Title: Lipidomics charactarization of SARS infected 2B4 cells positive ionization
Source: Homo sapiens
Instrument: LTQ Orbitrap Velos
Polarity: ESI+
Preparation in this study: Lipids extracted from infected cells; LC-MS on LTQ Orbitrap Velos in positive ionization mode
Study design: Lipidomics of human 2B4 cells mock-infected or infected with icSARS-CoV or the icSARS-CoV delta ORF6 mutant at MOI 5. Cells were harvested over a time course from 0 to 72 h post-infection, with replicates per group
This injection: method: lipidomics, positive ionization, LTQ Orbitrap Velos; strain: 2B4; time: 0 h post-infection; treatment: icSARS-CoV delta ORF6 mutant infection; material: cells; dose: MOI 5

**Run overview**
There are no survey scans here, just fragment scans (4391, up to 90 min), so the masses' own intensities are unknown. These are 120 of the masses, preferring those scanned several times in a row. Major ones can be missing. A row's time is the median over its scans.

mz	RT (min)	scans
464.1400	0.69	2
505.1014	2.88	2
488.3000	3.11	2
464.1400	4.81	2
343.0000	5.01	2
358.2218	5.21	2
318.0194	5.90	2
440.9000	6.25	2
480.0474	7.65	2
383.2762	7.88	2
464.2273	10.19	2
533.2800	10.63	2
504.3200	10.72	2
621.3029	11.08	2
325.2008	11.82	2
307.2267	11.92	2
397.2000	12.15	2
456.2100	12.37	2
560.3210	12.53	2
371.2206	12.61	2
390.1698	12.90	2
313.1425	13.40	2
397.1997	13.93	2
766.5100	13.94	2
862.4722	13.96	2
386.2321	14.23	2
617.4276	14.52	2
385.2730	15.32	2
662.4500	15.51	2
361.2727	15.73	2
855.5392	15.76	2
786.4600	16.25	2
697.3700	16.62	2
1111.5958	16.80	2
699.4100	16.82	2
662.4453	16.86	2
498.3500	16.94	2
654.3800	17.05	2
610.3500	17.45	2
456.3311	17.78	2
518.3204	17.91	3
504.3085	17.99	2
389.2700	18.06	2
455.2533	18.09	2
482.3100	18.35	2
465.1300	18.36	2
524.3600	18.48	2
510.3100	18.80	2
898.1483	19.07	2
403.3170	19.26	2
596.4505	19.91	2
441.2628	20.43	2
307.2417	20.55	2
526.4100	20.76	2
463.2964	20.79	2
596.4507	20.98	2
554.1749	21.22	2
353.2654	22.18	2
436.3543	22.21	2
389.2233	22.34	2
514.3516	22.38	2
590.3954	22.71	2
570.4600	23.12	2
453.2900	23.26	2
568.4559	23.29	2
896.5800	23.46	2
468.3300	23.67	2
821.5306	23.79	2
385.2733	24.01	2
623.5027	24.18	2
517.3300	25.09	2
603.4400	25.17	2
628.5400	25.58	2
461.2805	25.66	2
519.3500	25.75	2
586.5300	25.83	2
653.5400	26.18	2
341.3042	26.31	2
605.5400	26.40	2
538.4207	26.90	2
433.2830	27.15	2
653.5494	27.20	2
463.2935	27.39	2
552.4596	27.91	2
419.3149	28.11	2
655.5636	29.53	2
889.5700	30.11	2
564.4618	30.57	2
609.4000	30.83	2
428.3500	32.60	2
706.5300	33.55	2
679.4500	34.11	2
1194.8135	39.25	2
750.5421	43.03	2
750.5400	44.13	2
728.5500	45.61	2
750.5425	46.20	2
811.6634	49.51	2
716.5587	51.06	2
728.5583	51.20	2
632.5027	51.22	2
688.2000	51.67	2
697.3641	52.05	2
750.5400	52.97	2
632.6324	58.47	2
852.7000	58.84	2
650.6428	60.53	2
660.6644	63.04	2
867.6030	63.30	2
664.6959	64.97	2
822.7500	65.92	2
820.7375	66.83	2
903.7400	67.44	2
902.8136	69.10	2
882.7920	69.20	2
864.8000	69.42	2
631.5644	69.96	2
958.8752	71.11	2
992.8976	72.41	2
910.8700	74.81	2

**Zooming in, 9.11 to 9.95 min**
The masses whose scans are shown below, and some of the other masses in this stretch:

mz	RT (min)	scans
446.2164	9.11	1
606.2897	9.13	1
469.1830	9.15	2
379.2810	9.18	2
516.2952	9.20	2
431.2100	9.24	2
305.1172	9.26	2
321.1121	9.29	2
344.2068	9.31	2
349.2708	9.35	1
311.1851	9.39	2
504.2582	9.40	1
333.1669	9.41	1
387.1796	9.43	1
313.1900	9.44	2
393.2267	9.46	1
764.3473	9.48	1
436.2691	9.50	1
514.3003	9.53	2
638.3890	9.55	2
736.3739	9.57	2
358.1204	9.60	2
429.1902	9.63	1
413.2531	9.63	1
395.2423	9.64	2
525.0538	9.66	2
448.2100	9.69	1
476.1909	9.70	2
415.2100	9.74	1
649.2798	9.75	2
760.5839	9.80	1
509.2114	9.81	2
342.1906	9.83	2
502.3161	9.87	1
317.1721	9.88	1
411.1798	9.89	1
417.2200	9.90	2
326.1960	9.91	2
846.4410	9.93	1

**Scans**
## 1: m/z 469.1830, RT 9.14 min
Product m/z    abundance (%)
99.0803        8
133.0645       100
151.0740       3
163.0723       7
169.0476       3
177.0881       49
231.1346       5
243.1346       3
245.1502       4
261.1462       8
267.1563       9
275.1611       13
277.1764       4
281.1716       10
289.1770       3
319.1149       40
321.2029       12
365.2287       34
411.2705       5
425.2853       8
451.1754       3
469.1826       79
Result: Tentative composition C24H30NaO8+. A better scan would help confirm this.
Annotated peaks: 99.0803 C6H11O+; 133.0645 C9H9O+; 163.0723 C8H12NaO2+; 177.0881 C9H14NaO2+; 231.1346 C13H20NaO2+; 261.1462 C14H22NaO3+; 267.1563 C13H24NaO4+; 275.1611 C15H24NaO3+ (loss of C9H6O5); 319.1149 C15H20NaO6+ (loss of C9H10O2); 469.1826 precursor

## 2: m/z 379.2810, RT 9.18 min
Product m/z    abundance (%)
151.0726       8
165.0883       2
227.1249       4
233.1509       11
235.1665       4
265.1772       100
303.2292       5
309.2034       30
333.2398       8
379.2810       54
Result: Formula candidates: C21H40NaO4+ 0.22. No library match.

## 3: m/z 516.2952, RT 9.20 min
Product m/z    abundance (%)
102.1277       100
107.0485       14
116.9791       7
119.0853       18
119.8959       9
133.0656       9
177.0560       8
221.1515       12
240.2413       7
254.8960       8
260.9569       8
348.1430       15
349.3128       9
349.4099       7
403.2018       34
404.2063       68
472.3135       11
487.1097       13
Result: By mass alone: 119.0853 C9H11+, 102.1277 C6H16N+. Formula: undetermined. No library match.

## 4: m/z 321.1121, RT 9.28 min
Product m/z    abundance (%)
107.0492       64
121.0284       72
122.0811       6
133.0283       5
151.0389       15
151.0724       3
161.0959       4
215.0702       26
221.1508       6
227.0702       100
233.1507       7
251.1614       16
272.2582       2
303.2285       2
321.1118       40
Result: C20H17O4+; most likely C20H16O4 as [M+H]+. No structure assigned.
Annotated peaks: 107.0492 C7H7O+; 121.0284 C7H5O2+; 133.0283 C8H5O2+ (loss of C12H12O2); 151.0389 C8H7O3+ (loss of C12H10O); 215.0702 C13H11O3+ (loss of C7H6O); 227.0702 C14H11O3+ (loss of C6H6O); 321.1118 precursor

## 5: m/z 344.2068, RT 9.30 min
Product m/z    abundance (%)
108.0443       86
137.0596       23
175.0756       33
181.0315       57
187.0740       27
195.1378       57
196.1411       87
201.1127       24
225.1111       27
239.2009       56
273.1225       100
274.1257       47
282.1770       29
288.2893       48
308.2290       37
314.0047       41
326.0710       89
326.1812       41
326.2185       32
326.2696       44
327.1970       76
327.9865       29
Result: Tentative composition C17H30NO6+. A better scan would help confirm this.

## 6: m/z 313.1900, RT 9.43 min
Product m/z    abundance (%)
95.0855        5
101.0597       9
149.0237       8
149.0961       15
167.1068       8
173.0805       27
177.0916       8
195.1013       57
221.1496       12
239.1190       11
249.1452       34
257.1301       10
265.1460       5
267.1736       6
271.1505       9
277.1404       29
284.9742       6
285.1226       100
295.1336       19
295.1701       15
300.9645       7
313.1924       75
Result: By mass alone: 149.0961 C10H13O+, 101.0597 C5H9O2+, 95.0855 C7H11+. Formula: undetermined. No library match.

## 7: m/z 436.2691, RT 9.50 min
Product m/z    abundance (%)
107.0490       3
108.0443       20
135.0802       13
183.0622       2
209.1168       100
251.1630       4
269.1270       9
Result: C24H38NO6+; most likely C24H34O6 as [M+NH4]+. No structure assigned.
Annotated peaks: 135.0802 C9H11O+; 209.1168 C12H17O3+; 251.1630 C15H23O3+ (loss of C9H15NO3)
Structure candidates for C24H34O6 [M+NH4]+, most likely first: CC(C)OCC(O)COc1ccc(C(C)(C)c2ccc(OCC(O)CO)cc2)cc1: 49%; other: 51%

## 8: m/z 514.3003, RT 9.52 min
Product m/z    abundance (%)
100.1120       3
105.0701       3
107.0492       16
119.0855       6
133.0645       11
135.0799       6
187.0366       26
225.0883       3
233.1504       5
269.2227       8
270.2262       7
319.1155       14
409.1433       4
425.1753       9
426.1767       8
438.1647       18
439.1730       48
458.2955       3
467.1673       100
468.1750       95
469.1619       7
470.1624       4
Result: By mass alone: 119.0855 C9H11+, 107.0492 C7H7O+. Formula: undetermined. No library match.

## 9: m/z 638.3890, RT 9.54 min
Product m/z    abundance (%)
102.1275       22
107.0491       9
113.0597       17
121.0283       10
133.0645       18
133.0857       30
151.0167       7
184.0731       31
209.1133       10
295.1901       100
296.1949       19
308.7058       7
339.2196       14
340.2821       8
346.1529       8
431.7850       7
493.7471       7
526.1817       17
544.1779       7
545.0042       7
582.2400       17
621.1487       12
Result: By mass alone: 113.0597 C6H9O2+, 107.0491 C7H7O+, 102.1275 C6H16N+. Formula: undetermined. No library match.

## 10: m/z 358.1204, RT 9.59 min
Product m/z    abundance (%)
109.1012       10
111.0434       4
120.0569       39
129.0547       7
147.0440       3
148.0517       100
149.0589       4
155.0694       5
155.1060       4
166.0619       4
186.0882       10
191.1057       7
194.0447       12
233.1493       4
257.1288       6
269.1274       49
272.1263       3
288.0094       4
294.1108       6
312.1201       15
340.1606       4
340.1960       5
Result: By mass alone: 129.0547 C6H9O3+, 109.1012 C8H13+. Formula: undetermined. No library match.

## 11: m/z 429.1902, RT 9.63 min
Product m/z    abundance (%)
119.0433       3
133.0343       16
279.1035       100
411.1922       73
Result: Tentative composition C24H29O7+. A better scan would help confirm this.

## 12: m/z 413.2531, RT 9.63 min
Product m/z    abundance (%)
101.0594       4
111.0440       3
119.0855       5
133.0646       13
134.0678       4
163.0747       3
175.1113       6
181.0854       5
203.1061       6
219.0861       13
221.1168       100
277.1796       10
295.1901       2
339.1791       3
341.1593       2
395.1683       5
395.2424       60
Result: Tentative composition C22H37O7+.
Annotated peaks: 119.0855 C9H11+; 133.0646 C9H9O+; 175.1113 C12H15O+; 181.0854 C10H13O3+; 203.1061 C13H15O2+; 219.0861 C9H15O6+ (loss of C13H22O); 221.1168 C13H17O3+ (loss of C9H20O4); 277.1796 C17H25O3+ (loss of C5H12O4); 395.2424 C22H35O6+ (loss of H2O)

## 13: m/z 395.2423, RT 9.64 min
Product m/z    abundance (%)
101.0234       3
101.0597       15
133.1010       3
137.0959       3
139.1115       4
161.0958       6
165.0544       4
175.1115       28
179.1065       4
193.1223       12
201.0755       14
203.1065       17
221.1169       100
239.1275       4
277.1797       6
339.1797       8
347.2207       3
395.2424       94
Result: Tentative composition C22H35O6+. Another ion of the same compound would help confirm this.
Annotated peaks: 101.0597 C5H9O2+; 139.1115 C9H15O+; 161.0958 C11H13O+; 165.0544 C9H9O3+; 175.1115 C12H15O+; 179.1065 C11H15O2+; 193.1223 C12H17O2+; 201.0755 C9H13O5+ (loss of C13H22O); 203.1065 C13H15O2+ (loss of C9H20O4); 221.1169 C13H17O3+ (loss of C9H18O3); 277.1797 C17H25O3+ (loss of C5H10O3); 339.1797 C18H27O6+ (loss of C4H8); 395.2424 precursor

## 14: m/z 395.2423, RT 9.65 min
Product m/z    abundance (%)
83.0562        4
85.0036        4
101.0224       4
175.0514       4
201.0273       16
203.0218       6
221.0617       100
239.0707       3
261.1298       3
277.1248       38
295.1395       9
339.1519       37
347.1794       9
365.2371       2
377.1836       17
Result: Tentative composition C22H35O6+. Another ion of the same compound would help confirm this. Some main peaks are unassigned, so the spectrum may be mixed.

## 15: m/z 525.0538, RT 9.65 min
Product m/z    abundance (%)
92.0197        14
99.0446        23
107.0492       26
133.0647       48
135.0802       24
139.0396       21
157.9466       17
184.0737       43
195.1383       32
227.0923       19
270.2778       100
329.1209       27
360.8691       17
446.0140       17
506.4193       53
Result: By mass alone: 139.0396 C7H7O3+, 107.0492 C7H7O+, 99.0446 C5H7O2+. Formula: undetermined. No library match.

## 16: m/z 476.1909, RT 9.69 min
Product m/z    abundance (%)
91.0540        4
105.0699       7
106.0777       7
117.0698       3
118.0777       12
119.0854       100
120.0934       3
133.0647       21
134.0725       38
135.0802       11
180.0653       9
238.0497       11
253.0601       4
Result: Tentative composition C24H30NO9+. Another ion of the same compound would help confirm this.
Annotated peaks: 105.0699 C8H9+; 118.0777 C9H10+•; 119.0854 C9H11+; 133.0647 C9H9O+; 134.0725 C9H10O+•; 135.0802 C9H11O+; 180.0653 C9H10NO3+; 238.0497 C14H8NO3+

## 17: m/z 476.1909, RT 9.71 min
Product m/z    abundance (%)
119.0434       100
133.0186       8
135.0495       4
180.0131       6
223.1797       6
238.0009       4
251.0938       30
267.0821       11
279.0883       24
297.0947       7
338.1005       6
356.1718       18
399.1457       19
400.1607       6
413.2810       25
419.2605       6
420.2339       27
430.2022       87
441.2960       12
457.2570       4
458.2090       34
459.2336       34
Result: Tentative composition C24H30NO9+. Another ion of the same compound would help confirm this. Some main peaks are unassigned, so the spectrum may be mixed.

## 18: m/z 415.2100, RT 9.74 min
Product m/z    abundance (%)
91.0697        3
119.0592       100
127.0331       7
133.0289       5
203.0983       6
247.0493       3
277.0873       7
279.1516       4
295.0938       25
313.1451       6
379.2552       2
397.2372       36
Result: Tentative composition C24H31O6+. A better scan would help confirm this. Some main peaks are unassigned, so the spectrum may be mixed.

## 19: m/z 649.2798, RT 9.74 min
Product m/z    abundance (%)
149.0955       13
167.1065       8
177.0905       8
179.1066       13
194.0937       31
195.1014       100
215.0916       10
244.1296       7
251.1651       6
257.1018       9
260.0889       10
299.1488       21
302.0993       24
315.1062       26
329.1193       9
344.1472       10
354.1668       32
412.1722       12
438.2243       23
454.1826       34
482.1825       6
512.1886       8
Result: Formula candidates: C28H45N2O15+ 0.11. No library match.

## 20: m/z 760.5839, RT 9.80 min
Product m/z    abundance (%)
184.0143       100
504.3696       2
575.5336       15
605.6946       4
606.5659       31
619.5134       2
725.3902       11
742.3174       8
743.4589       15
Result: Composition C42H83NO8P+; not identified further.

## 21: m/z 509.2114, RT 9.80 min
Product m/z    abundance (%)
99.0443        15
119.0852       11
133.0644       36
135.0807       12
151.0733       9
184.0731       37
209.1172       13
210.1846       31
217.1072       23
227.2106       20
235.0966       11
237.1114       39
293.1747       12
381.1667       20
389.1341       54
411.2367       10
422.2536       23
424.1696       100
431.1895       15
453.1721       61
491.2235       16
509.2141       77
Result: Mass differences fit H3PO4 to 411.2367. By mass alone: 135.0807 C9H11O+, 119.0852 C9H11+, 99.0443 C5H7O2+. Formula: undetermined. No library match.

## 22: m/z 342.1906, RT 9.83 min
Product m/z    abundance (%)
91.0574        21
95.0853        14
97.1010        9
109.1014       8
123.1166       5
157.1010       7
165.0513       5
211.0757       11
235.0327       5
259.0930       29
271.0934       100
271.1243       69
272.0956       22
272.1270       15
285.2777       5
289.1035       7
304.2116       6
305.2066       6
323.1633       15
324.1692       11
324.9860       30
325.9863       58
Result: By mass alone: 109.1014 C8H13+, 97.1010 C7H13+, 95.0853 C7H11+. Formula: undetermined. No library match.

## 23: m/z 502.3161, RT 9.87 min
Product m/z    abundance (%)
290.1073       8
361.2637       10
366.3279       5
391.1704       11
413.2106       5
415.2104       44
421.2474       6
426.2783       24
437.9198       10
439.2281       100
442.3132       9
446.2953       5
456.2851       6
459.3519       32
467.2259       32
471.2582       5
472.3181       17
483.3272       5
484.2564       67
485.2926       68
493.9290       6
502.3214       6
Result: Composition C29H44NO6+; not identified further. A better scan would help confirm this. Some main peaks are unassigned, so the spectrum may be mixed.

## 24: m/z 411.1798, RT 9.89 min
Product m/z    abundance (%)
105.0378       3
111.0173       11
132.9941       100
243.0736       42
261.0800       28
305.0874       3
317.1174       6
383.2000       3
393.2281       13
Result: Tentative composition C24H27O6+. A better scan would help confirm this. Some main peaks are unassigned, so the spectrum may be mixed.

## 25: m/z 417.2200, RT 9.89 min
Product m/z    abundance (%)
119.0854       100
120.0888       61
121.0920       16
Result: By mass alone: 119.0854 C9H11+. Formula candidates: C23H33N2O3S+ 0.36. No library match.

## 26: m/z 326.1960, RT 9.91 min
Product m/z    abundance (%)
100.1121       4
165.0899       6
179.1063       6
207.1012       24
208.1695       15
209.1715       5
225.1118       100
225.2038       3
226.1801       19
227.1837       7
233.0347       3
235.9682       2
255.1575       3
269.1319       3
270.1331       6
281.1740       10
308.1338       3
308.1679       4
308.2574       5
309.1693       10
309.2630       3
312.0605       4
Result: Tentative composition C17H28NO5+.
Annotated peaks: 165.0899 C10H13O2+ (loss of C7H15NO3); 179.1063 C11H15O2+ (loss of C6H13NO3); 207.1012 C12H15O3+ (loss of C5H13NO2); 208.1695 C13H22NO+ (loss of C4H6O4); 225.1118 C12H17O4+ (loss of C5H11NO); 226.1801 C13H24NO2+ (loss of C4H4O3); 270.1331 C13H20NO5+ (loss of C4H8); 281.1740 C16H25O4+ (loss of CH3NO); 309.1693 C17H25O5+ (loss of NH3)

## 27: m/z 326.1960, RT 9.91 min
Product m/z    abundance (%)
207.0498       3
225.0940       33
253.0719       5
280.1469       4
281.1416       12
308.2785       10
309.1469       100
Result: Composition C17H28NO5+; not identified further. A better scan would help confirm this. Some main peaks are unassigned, so the spectrum may be mixed.

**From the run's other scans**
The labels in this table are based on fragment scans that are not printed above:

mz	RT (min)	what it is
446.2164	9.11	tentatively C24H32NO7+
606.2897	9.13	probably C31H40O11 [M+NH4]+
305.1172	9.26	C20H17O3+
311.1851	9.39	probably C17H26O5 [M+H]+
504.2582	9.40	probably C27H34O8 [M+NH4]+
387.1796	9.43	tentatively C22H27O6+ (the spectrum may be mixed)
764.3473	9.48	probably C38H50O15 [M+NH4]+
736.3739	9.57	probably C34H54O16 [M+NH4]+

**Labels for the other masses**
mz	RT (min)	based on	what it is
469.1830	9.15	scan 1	tentatively C24H30NaO8+
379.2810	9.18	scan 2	unknown
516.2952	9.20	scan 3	unknown
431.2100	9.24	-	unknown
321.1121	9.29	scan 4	probably C20H16O4 [M+H]+
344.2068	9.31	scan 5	tentatively C17H30NO6+
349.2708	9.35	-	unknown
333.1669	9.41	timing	probably [M+Na]+ of the molecule that gives 311.1851 (C17H26O5)
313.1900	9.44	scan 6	unknown
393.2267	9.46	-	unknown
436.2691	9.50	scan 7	probably C24H34O6 [M+NH4]+
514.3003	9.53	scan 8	unknown
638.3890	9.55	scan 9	unknown
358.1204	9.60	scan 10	unknown
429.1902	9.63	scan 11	tentatively C24H29O7+
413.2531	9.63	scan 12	tentatively C22H37O7+
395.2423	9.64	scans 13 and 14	tentatively C22H35O6+
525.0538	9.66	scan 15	unknown
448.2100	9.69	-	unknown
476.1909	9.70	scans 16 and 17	tentatively C24H30NO9+
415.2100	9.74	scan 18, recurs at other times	tentatively C24H31O6+ (the spectrum may be mixed) (perhaps background, or a peak's tail)
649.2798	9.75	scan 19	unknown
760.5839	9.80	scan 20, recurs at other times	probably C42H83NO8P+ (perhaps background, or a peak's tail)
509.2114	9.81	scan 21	unknown
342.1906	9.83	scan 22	unknown
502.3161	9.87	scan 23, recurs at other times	probably C29H44NO6+ (the spectrum may be mixed) (perhaps background, or a peak's tail)
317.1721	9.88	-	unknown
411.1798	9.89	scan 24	tentatively C24H27O6+ (the spectrum may be mixed)
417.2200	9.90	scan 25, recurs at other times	unknown (perhaps background, or a peak's tail)
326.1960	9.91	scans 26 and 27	tentatively C17H28NO5+
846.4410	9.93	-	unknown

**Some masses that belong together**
- At 9.39 min, 2 masses probably come from one molecule, C17H26O5: 311.1851 [M+H]+ and 333.1669 [M+Na]+.